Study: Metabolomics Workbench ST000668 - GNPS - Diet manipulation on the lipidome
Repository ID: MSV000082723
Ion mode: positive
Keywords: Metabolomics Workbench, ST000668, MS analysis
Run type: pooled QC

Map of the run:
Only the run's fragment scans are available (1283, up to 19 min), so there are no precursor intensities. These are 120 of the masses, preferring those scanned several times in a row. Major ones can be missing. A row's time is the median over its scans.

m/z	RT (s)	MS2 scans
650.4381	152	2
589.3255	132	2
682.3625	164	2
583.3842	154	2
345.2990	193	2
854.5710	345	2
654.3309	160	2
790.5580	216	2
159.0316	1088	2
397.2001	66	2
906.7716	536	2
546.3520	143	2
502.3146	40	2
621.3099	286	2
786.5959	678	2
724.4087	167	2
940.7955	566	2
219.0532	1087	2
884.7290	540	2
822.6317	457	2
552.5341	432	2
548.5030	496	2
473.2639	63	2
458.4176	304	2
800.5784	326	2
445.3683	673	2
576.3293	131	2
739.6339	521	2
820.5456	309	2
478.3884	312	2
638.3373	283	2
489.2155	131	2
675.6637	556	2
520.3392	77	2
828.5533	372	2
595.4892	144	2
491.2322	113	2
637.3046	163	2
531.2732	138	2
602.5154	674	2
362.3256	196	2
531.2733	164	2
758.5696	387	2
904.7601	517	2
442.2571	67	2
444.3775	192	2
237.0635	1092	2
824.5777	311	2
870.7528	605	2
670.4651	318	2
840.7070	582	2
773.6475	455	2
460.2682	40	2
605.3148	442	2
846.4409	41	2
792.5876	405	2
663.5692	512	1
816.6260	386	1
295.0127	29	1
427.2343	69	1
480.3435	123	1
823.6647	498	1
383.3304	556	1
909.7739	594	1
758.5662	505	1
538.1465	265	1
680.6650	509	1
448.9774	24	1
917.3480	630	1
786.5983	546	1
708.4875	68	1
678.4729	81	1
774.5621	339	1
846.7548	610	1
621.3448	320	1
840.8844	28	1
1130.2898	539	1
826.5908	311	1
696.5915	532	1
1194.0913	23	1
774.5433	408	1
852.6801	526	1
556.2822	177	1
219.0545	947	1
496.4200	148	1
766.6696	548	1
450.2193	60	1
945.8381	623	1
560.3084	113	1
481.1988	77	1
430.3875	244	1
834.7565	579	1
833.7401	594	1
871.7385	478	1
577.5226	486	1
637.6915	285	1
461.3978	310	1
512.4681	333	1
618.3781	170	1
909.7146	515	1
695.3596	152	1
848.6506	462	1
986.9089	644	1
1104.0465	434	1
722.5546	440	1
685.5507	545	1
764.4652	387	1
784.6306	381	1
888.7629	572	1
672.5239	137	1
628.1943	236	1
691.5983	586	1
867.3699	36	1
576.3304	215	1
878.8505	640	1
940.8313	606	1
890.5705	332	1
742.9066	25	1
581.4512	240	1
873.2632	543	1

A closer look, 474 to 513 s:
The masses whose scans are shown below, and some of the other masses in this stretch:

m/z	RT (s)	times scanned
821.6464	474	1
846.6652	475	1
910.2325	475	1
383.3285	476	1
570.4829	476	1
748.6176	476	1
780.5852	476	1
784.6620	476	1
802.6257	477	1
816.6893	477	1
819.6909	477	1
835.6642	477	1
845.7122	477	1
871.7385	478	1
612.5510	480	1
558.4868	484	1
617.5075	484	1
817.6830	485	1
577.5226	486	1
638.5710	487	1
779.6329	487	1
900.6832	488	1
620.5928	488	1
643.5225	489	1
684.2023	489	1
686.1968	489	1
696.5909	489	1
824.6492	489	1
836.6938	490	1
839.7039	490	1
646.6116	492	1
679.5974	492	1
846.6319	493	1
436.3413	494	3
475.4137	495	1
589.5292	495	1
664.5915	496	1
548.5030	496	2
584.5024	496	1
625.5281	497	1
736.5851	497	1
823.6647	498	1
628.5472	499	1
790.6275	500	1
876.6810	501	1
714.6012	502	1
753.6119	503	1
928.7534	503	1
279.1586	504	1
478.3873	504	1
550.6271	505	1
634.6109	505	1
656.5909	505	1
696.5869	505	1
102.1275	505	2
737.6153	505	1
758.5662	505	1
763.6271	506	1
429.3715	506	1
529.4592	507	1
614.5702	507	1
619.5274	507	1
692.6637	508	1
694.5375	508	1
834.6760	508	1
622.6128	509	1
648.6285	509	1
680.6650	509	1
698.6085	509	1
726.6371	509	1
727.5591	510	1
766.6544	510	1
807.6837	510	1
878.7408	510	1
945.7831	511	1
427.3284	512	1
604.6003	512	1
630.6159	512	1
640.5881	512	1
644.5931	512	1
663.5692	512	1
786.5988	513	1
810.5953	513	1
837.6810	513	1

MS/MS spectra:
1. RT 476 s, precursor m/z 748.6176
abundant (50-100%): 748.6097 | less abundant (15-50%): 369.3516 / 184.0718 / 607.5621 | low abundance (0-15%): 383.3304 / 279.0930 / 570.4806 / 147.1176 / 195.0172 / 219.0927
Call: Level 3: PC O-34:0 | C42H86NO7P | [M+H]+.
Peak formulas, by exact mass:
607.5621 C39H75O4+
383.3304 C27H43O+
369.3516 C27H45+
184.0718 C5H15NO4P+
147.1176 C11H15+

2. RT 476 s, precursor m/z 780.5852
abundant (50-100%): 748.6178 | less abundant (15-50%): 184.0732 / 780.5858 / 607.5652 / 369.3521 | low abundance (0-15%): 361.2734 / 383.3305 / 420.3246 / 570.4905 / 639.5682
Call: Ion formula probably C45H83NO7P+. This scan alone may not settle the call.

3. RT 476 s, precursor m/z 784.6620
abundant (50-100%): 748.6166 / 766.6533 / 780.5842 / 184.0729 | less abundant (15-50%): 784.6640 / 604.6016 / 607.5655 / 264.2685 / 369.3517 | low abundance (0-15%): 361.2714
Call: Neutral losses: H2O to 766.6533, C6H12O6 to 604.6016.

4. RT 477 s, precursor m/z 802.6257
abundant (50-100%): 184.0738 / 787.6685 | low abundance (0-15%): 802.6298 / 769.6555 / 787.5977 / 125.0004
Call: Likely formula C45H88NO8P ([M+H]+, ion C45H89NO8P+). Estimated probability 0.98.
Peak formulas, by exact mass:
802.6298 precursor
184.0738 C5H15NO4P+

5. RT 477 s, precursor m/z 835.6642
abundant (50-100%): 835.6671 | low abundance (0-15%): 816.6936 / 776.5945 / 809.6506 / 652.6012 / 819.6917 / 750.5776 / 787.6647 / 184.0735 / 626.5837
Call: Composition C47H93N2NaO6P+; not identified further. Estimated probability 0.96.
Peak formulas, by exact mass:
835.6671 precursor
776.5945 C44H84NNaO6P+ loss of C3H9N
750.5776 C42H82NNaO6P+ loss of C5H11N

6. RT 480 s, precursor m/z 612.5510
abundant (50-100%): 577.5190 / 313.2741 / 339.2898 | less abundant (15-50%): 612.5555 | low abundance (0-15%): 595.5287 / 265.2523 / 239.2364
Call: Likely formula C37H70O5 ([M+NH4]+, ion C37H74NO5+). Estimated probability 0.99. Class: Glycerolipids.
Peak formulas, by exact mass:
612.5555 precursor
595.5287 C37H71O5+ loss of NH3
577.5190 C37H69O4+ loss of H2O + NH3
339.2898 C21H39O3+
313.2741 C19H37O3+

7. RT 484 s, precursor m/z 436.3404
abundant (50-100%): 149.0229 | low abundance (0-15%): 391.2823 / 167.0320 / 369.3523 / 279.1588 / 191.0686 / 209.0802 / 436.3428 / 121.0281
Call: Likely formula C26H42O4 ([M+NH4]+, ion C26H46NO4+). This scan alone may not settle the call. Estimated probability 0.85.
Peak formulas, by exact mass:
436.3428 precursor
391.2823 C24H39O4+ loss of C2H7N
279.1588 C16H23O4+ loss of C10H23N
149.0229 C8H5O3+

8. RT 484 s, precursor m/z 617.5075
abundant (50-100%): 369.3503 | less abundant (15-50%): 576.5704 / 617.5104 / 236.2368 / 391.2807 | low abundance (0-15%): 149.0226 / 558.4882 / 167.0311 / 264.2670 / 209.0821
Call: Comes out with scan 6, and the two masses fit one molecule, C37H70O5, as [M+NH4]+ there and [M+Na]+ here. So this ion is probably C37H70NaO5+.
Peak formulas, by exact mass:
617.5104 precursor
391.2807 C22H40NaO4+
167.0311 C6H8NaO4+

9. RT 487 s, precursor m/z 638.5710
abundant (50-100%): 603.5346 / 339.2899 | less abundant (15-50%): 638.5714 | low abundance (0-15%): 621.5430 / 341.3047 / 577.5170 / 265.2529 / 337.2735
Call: [M+NH4]+ of DG 18:1_18:1, C39H72O5 (rule-based lipid annotation). Double-bond positions are not determined.
Peak formulas, by exact mass:
638.5714 precursor
621.5430 C39H73O5+ loss of NH3
603.5346 C39H71O4+ loss of H2O + NH3
339.2899 C21H39O3+

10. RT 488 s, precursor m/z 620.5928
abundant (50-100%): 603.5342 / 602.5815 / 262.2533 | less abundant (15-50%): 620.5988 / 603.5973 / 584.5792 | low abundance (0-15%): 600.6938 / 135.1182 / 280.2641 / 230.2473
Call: Composition C40H78NO3+; not identified further.

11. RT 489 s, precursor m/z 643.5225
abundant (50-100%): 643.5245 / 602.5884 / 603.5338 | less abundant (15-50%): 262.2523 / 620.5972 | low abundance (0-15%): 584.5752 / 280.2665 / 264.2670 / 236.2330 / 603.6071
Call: Elutes with scan 9, and together they fit one molecule, C39H72O5, as [M+NH4]+ there and [M+Na]+ here. The ion is then C39H72NaO5+.

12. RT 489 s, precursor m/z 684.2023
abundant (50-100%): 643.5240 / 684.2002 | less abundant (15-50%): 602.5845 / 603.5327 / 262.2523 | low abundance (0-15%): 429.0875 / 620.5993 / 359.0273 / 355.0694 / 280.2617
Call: Reads as siloxane background ion. This scan alone may not settle the call. Estimated probability 0.93.

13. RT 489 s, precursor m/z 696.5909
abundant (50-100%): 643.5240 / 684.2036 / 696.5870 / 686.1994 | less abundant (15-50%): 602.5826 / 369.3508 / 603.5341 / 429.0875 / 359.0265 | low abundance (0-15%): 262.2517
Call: Composition C45H78NO4+; not identified further. This scan alone may not settle the call. Some main peaks are unassigned, so the spectrum may be mixed.

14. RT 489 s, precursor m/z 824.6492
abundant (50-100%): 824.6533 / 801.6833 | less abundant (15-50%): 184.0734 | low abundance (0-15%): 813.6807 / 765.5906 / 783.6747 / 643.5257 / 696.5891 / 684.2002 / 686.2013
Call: ether phosphatidylcholine; PC O-40:4; C48H90NO7P; [M+H]+.
Peak formulas, by exact mass:
824.6533 precursor
184.0734 C5H15NO4P+

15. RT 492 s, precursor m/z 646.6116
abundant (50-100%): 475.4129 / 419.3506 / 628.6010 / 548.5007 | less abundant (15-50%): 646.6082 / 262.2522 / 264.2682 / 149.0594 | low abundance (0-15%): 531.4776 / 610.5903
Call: Ion formula probably C42H80NO3+. Estimated probability 0.88.
Peak formulas, by exact mass:
646.6082 precursor
628.6010 C42H78NO2+ loss of H2O
610.5903 C42H76NO+ loss of 2 H2O
548.5007 C35H66NO3+ loss of C7H14
531.4776 C35H63O3+ loss of C7H17N
475.4129 C31H55O3+ loss of C11H25N
419.3506 C27H47O3+
264.2682 C18H34N+
262.2522 C18H32N+
149.0594 C9H9O2+

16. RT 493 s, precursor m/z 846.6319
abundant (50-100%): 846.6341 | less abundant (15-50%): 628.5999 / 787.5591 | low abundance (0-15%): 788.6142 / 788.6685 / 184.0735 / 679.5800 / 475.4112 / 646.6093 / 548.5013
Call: Appears at about the same time as scan 14, and the two masses fit one molecule, C48H90NO7P, as [M+H]+ there and [M+Na]+ here. Going by this scan only: Ion formula probably C50H89NO7P+. This scan alone may not settle the call. Estimated probability 0.69.
Peak formulas, by exact mass:
846.6341 precursor
787.5591 C47H80O7P+ loss of C3H9N
628.5999 C42H78NO2+
548.5013 C35H66NO3+
475.4112 C31H55O3+
184.0735 C5H15NO4P+

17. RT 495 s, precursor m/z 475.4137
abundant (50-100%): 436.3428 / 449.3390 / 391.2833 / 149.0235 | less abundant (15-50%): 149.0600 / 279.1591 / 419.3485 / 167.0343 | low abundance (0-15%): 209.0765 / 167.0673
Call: Composition C31H55O3+; not identified further. This scan alone may not settle the call. Some main peaks are unassigned, so the spectrum may be mixed.

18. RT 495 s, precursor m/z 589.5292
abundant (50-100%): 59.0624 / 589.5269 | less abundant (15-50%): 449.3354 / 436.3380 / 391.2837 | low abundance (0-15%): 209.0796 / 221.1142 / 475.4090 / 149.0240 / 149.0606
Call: Composition C37H69N2O3+; not identified further. This ion alone may not settle the call. Some main peaks are unassigned, so the spectrum may be mixed.

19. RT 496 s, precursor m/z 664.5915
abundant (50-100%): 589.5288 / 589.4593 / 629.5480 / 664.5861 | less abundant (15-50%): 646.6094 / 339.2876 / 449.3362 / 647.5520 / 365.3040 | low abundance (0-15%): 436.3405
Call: Ion formula probably C41H78NO5+. This scan alone may not settle the call. Some main peaks are unassigned, so the spectrum may be mixed.

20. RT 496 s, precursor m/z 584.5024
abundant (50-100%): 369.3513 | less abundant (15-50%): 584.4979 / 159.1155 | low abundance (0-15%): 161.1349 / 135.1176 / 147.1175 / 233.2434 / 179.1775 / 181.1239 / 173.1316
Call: Ion formula probably C38H66NO3+. Estimated probability 0.57.
Peak formulas, by exact mass:
584.4979 precursor
369.3513 C27H45+
173.1316 C13H17+
147.1175 C11H15+
135.1176 C10H15+

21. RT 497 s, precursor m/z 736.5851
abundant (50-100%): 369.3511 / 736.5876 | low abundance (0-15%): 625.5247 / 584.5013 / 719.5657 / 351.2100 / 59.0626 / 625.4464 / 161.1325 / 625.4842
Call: Ion formula probably C47H78NO5+. Estimated probability 0.79.
Peak formulas, by exact mass:
736.5876 precursor
719.5657 C47H75O5+ loss of NH3
625.5247 C44H67NO+•
584.5013 C38H66NO3+ loss of C9H12O2
369.3511 C27H45+
351.2100 C27H27+

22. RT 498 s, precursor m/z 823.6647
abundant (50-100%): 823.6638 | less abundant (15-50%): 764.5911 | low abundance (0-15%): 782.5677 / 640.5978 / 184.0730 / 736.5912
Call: Likely formula C46H93N2O6P ([M+Na]+, ion C46H93N2NaO6P+). Estimated probability 0.94.
Peak formulas, by exact mass:
823.6638 precursor
764.5911 C43H84NNaO6P+ loss of C3H9N

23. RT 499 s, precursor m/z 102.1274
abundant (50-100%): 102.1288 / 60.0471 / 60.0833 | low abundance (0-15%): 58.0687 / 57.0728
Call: Ion formula probably C6H16N+. Some main peaks are unassigned, so the spectrum may be mixed.

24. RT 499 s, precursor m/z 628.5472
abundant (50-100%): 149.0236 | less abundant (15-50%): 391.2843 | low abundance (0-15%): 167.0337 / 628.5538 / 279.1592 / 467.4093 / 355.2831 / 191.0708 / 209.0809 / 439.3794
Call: Ion formula probably C37H74NO6+.
Peak formulas, by exact mass:
628.5538 precursor
467.4093 C29H55O4+ loss of C8H19NO2
439.3794 C27H51O4+ loss of C10H23NO2
355.2831 C21H39O4+
279.1592 C16H23O4+
209.0809 C11H13O4+
191.0708 C11H11O3+
167.0337 C8H7O4+
149.0236 C8H5O3+

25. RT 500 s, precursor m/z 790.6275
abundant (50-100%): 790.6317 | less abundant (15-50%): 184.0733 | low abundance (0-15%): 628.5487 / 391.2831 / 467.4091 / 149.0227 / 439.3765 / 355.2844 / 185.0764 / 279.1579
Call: Lipid: PC 36:0 (C44H88NO8P, [M+H]+).
Peak formulas, by exact mass:
790.6317 precursor
467.4091 C29H55O4+
439.3765 C27H51O4+
391.2831 C24H39O4+
355.2844 C21H39O4+
279.1579 C16H23O4+
184.0733 C5H15NO4P+
149.0227 C8H5O3+

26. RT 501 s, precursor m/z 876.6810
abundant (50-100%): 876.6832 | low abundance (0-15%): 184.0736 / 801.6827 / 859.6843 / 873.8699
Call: Tentatively the lipid PC O-44:6 (C52H94NO7P, [M+H]+). Estimated probability 0.53.
Peak formulas, by exact mass:
876.6832 precursor
859.6843 C52H94NO6P+•
184.0736 C5H15NO4P+

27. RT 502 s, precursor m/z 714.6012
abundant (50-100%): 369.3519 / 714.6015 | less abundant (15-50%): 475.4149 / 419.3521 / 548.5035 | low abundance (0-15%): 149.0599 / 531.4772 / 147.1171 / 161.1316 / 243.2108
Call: Ion formula probably C45H80NO5+. This ion alone may not settle the call. Estimated probability 0.51.
Peak formulas, by exact mass:
714.6015 precursor
548.5035 C35H66NO3+ loss of C10H14O2
531.4772 C35H63O3+ loss of C10H17NO2
475.4149 C31H55O3+
419.3521 C27H47O3+
369.3519 C27H45+
149.0599 C9H9O2+

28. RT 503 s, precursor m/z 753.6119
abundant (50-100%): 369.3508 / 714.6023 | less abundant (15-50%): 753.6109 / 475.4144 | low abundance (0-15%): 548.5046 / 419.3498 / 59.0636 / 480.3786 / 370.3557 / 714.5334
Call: Ranked ion formulas (unconfirmed): C47H81N2O5+, score 0.13.

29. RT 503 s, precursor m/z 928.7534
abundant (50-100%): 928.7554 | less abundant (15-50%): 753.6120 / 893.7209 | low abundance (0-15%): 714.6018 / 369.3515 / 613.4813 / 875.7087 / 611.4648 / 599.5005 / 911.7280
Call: Ion formula probably C57H102NO8+. Estimated probability 0.90.
Peak formulas, by exact mass:
928.7554 precursor
911.7280 C57H99O8+ loss of NH3
893.7209 C57H97O7+ loss of H2O + NH3
875.7087 C57H95O6+ loss of 2 H2O + NH3
753.6120 C44H83NO8+•
714.6018 C45H80NO5+
613.4813 C39H65O5+
611.4648 C39H63O5+
599.5005 C39H67O4+
369.3515 C27H45+

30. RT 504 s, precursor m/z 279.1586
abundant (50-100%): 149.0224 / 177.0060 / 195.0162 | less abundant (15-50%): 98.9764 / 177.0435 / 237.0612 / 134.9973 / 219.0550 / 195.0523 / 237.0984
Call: Likely formula C16H22O4 ([M+H]+, ion C16H23O4+). Some main peaks are unassigned, so the spectrum may be mixed.

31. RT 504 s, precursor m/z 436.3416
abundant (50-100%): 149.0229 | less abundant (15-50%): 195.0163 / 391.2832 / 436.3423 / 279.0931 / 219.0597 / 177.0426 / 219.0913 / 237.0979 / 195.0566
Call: Composition C26H46NO4+; not identified further. This scan alone may not settle the call.

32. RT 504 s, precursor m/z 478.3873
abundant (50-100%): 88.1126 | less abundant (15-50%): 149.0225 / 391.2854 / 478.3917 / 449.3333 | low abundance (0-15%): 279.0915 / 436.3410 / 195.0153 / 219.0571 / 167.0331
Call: Ion formula probably C29H52NO4+. Estimated probability 0.83.
Peak formulas, by exact mass:
478.3917 precursor
436.3410 C26H46NO4+ loss of C3H6
391.2854 C24H39O4+ loss of C5H13N
167.0331 C8H7O4+
149.0225 C8H5O3+
88.1126 C5H14N+

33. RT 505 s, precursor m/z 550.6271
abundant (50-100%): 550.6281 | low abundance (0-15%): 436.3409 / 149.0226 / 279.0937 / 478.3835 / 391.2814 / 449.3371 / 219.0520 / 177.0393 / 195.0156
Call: Ion formula probably C38H80N+.

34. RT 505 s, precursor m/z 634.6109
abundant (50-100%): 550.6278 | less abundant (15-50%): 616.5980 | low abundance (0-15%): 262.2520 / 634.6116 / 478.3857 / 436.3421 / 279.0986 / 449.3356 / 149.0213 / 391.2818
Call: Probably Cer 41:2;O2, C41H79NO3, as [M+H]+. This scan alone may not settle the call. Estimated probability 0.81.
Peak formulas, by exact mass:
634.6116 precursor
616.5980 C41H78NO2+ loss of H2O
550.6278 C38H80N+ loss of C3O3
262.2520 C18H32N+

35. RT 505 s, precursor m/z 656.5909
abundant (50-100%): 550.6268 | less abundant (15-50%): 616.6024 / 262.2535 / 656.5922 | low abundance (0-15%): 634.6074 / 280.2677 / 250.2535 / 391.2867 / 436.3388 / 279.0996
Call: Comes out with scan 34, and together they fit one molecule, C41H79NO3, as [M+H]+ there and [M+Na]+ here. Going by this scan only: Reads as inorganic or metal-containing ion. Estimated probability 0.80.

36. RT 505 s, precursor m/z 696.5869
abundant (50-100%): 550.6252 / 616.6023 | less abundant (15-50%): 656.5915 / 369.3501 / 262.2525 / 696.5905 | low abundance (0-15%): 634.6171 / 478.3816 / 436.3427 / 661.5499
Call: Ion formula probably C45H78NO4+. This scan alone may not settle the call.

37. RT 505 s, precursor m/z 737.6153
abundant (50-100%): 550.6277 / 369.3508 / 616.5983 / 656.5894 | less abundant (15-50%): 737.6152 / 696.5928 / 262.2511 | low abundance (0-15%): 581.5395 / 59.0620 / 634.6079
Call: Ranked ion formulas (unconfirmed): C40H86N2O7P+, score 0.09.

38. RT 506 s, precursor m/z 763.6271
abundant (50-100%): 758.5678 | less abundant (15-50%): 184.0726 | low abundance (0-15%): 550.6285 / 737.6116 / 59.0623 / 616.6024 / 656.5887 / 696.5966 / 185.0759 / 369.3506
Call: Ion formula probably C42H88N2O7P+. Some main peaks are unassigned, so the spectrum may be mixed.

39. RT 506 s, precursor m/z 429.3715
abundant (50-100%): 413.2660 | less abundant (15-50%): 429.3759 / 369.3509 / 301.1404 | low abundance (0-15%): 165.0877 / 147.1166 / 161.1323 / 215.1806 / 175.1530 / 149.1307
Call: Ion formula probably C29H49O2+. Possibly formed in the source. Some main peaks are unassigned, so the spectrum may be mixed.

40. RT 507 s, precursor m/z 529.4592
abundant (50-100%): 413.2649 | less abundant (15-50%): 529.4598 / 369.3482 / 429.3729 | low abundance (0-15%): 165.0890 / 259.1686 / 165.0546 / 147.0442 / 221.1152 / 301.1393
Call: Ion formula probably C35H61O3+. This scan alone may not settle the call.

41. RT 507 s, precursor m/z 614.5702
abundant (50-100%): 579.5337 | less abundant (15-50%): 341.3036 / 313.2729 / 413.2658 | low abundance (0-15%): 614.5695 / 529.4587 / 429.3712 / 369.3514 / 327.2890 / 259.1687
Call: DG 16:0_18:0, C37H72O5, [M+NH4]+; diacylglycerol by its class-specific fragments.
Peak formulas, by exact mass:
614.5695 precursor
579.5337 C37H71O4+ loss of H2O + NH3
341.3036 C21H41O3+
327.2890 C20H39O3+
313.2729 C19H37O3+

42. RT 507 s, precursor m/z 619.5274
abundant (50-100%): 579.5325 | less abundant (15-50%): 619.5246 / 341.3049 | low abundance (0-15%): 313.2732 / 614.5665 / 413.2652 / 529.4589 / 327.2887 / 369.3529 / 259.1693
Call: Comes out with scan 41, and together they fit one molecule, C37H72O5, as [M+NH4]+ there and [M+Na]+ here. So this ion is probably C37H72NaO5+.
Peak formulas, by exact mass:
619.5246 precursor
341.3049 C21H41O3+
313.2732 C19H37O3+

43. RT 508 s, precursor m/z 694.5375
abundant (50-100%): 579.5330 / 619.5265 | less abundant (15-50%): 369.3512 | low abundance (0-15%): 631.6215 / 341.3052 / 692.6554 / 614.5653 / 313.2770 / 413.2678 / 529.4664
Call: Composition C37H77NO8P+; not identified further.

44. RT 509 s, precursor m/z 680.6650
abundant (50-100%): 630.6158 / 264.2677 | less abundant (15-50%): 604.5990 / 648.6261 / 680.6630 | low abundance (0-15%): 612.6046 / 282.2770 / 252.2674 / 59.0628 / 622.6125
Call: Reads as inorganic or metal-containing ion. This scan alone may not settle the call. Estimated probability 0.77.

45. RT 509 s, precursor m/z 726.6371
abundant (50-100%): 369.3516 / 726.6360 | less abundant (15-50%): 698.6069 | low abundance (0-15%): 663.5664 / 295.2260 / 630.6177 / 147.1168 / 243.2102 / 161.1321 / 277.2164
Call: Ion formula probably C47H84NO4+. Estimated probability 0.61.
Peak formulas, by exact mass:
726.6360 precursor
698.6069 C45H80NO4+ loss of C2H4
663.5664 C45H75O3+
369.3516 C27H45+
295.2260 C18H31O3+

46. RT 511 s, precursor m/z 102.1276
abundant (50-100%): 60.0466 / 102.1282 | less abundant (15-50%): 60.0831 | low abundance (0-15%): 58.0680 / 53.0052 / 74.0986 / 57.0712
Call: Ion formula probably C6H16N+. Some main peaks are unassigned, so the spectrum may be mixed.

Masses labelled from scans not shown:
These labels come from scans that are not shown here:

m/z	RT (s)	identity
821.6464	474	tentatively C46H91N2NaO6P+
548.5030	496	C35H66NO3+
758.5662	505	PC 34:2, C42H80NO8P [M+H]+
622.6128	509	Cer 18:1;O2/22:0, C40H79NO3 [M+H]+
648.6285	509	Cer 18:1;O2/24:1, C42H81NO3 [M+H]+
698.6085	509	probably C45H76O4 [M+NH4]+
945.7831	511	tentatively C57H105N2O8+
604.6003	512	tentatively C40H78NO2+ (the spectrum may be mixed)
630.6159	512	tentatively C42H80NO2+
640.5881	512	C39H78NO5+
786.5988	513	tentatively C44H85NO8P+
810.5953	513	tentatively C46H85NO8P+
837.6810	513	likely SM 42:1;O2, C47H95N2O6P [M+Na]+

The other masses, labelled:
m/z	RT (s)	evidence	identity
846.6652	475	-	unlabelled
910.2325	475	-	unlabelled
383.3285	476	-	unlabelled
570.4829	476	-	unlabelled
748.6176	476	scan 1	PC O-34:0, C42H86NO7P [M+H]+
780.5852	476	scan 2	tentatively C45H83NO7P+
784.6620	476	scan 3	unlabelled
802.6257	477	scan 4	probably C45H88NO8P [M+H]+
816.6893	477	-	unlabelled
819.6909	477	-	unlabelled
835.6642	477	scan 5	C47H93N2NaO6P+
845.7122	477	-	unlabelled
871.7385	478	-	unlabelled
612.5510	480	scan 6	probably C37H70O5 [M+NH4]+
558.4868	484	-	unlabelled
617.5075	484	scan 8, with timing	probably [M+Na]+ of the molecule that gives 612.5510 (C37H70O5)
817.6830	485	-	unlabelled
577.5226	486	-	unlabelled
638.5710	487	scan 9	DG 18:1_18:1, C39H72O5 [M+NH4]+
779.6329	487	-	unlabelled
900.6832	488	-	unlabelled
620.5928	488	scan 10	probably C40H78NO3+
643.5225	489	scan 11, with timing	probably [M+Na]+ of the molecule that gives 638.5710 (DG 18:1_18:1)
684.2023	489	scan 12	probably a siloxane background ion
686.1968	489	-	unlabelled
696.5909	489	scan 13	probably C45H78NO4+ (the spectrum may be mixed)
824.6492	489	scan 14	PC O-40:4, C48H90NO7P [M+H]+
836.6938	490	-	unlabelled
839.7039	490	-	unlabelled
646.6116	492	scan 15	tentatively C42H80NO3+
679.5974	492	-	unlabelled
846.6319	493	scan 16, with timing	tentatively C50H89NO7P+, though it may just be [M+Na]+ of the molecule that gives 824.6492 (PC O-40:4)
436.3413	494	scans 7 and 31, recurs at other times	probably C26H42O4 [M+NH4]+ (perhaps background, or a peak's tail)
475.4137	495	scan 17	probably C31H55O3+ (the spectrum may be mixed)
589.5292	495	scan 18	probably C37H69N2O3+ (the spectrum may be mixed)
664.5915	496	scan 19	tentatively C41H78NO5+ (the spectrum may be mixed)
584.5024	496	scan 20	tentatively C38H66NO3+
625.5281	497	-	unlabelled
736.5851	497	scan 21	tentatively C47H78NO5+
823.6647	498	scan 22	probably C46H93N2O6P [M+Na]+
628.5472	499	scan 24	tentatively C37H74NO6+
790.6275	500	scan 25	PC 36:0, C44H88NO8P [M+H]+
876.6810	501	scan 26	tentatively PC O-44:6, C52H94NO7P [M+H]+
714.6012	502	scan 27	tentatively C45H80NO5+
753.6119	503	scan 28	unlabelled
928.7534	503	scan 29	tentatively C57H102NO8+
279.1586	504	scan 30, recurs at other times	probably C16H22O4 [M+H]+ (the spectrum may be mixed) (perhaps background, or a peak's tail)
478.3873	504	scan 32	tentatively C29H52NO4+
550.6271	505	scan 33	tentatively C38H80N+
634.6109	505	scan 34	likely Cer 41:2;O2, C41H79NO3 [M+H]+
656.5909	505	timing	probably [M+Na]+ of the molecule that gives 634.6109 (likely Cer 41:2;O2)
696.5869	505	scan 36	tentatively C45H78NO4+
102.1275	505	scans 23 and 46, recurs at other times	tentatively C6H16N+ (the spectrum may be mixed) (perhaps background, or a peak's tail)
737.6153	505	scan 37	unlabelled
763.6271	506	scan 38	tentatively C42H88N2O7P+ (the spectrum may be mixed)
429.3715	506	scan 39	tentatively C29H49O2+ (the spectrum may be mixed)
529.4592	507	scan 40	tentatively C35H61O3+
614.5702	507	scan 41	DG 16:0_18:0, C37H72O5 [M+NH4]+
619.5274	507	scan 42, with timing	probably [M+Na]+ of the molecule that gives 614.5702 (DG 16:0_18:0)
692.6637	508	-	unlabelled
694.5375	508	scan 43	probably C37H77NO8P+
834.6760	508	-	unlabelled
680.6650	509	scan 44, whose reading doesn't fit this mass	unlabelled
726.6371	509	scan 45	tentatively C47H84NO4+
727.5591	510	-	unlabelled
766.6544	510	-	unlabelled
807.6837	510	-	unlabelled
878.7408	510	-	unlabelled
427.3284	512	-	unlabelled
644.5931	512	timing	probably [M+Na]+ of the molecule that gives 622.6128 (Cer 18:1;O2/22:0)
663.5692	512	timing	probably [M+H-H2O]+ of the molecule that gives 698.6085 (C45H76O4)

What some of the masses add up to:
- At 480 s, 2 masses probably come from one molecule, C37H70O5: 612.5510 [M+NH4]+ and 617.5075 [M+Na]+.
- At 487 s, 2 masses probably come from one molecule, DG 18:1_18:1 (C39H72O5): 638.5710 [M+NH4]+ and 643.5225 [M+Na]+.
- At 505 s, 2 masses probably come from one molecule, likely Cer 41:2;O2 (C41H79NO3): 634.6109 [M+H]+ and 656.5909 [M+Na]+.
- At 507 s, 2 masses probably come from one molecule, DG 16:0_18:0 (C37H72O5): 614.5702 [M+NH4]+ and 619.5274 [M+Na]+.
- At 509 s, 2 masses probably come from one molecule, Cer 18:1;O2/22:0 (C40H79NO3): 622.6128 [M+H]+ and 644.5931 [M+Na]+.
- At 509 s, 2 masses probably come from one molecule, C45H76O4: 698.6085 [M+NH4]+ and 663.5692 [M+H-H2O]+.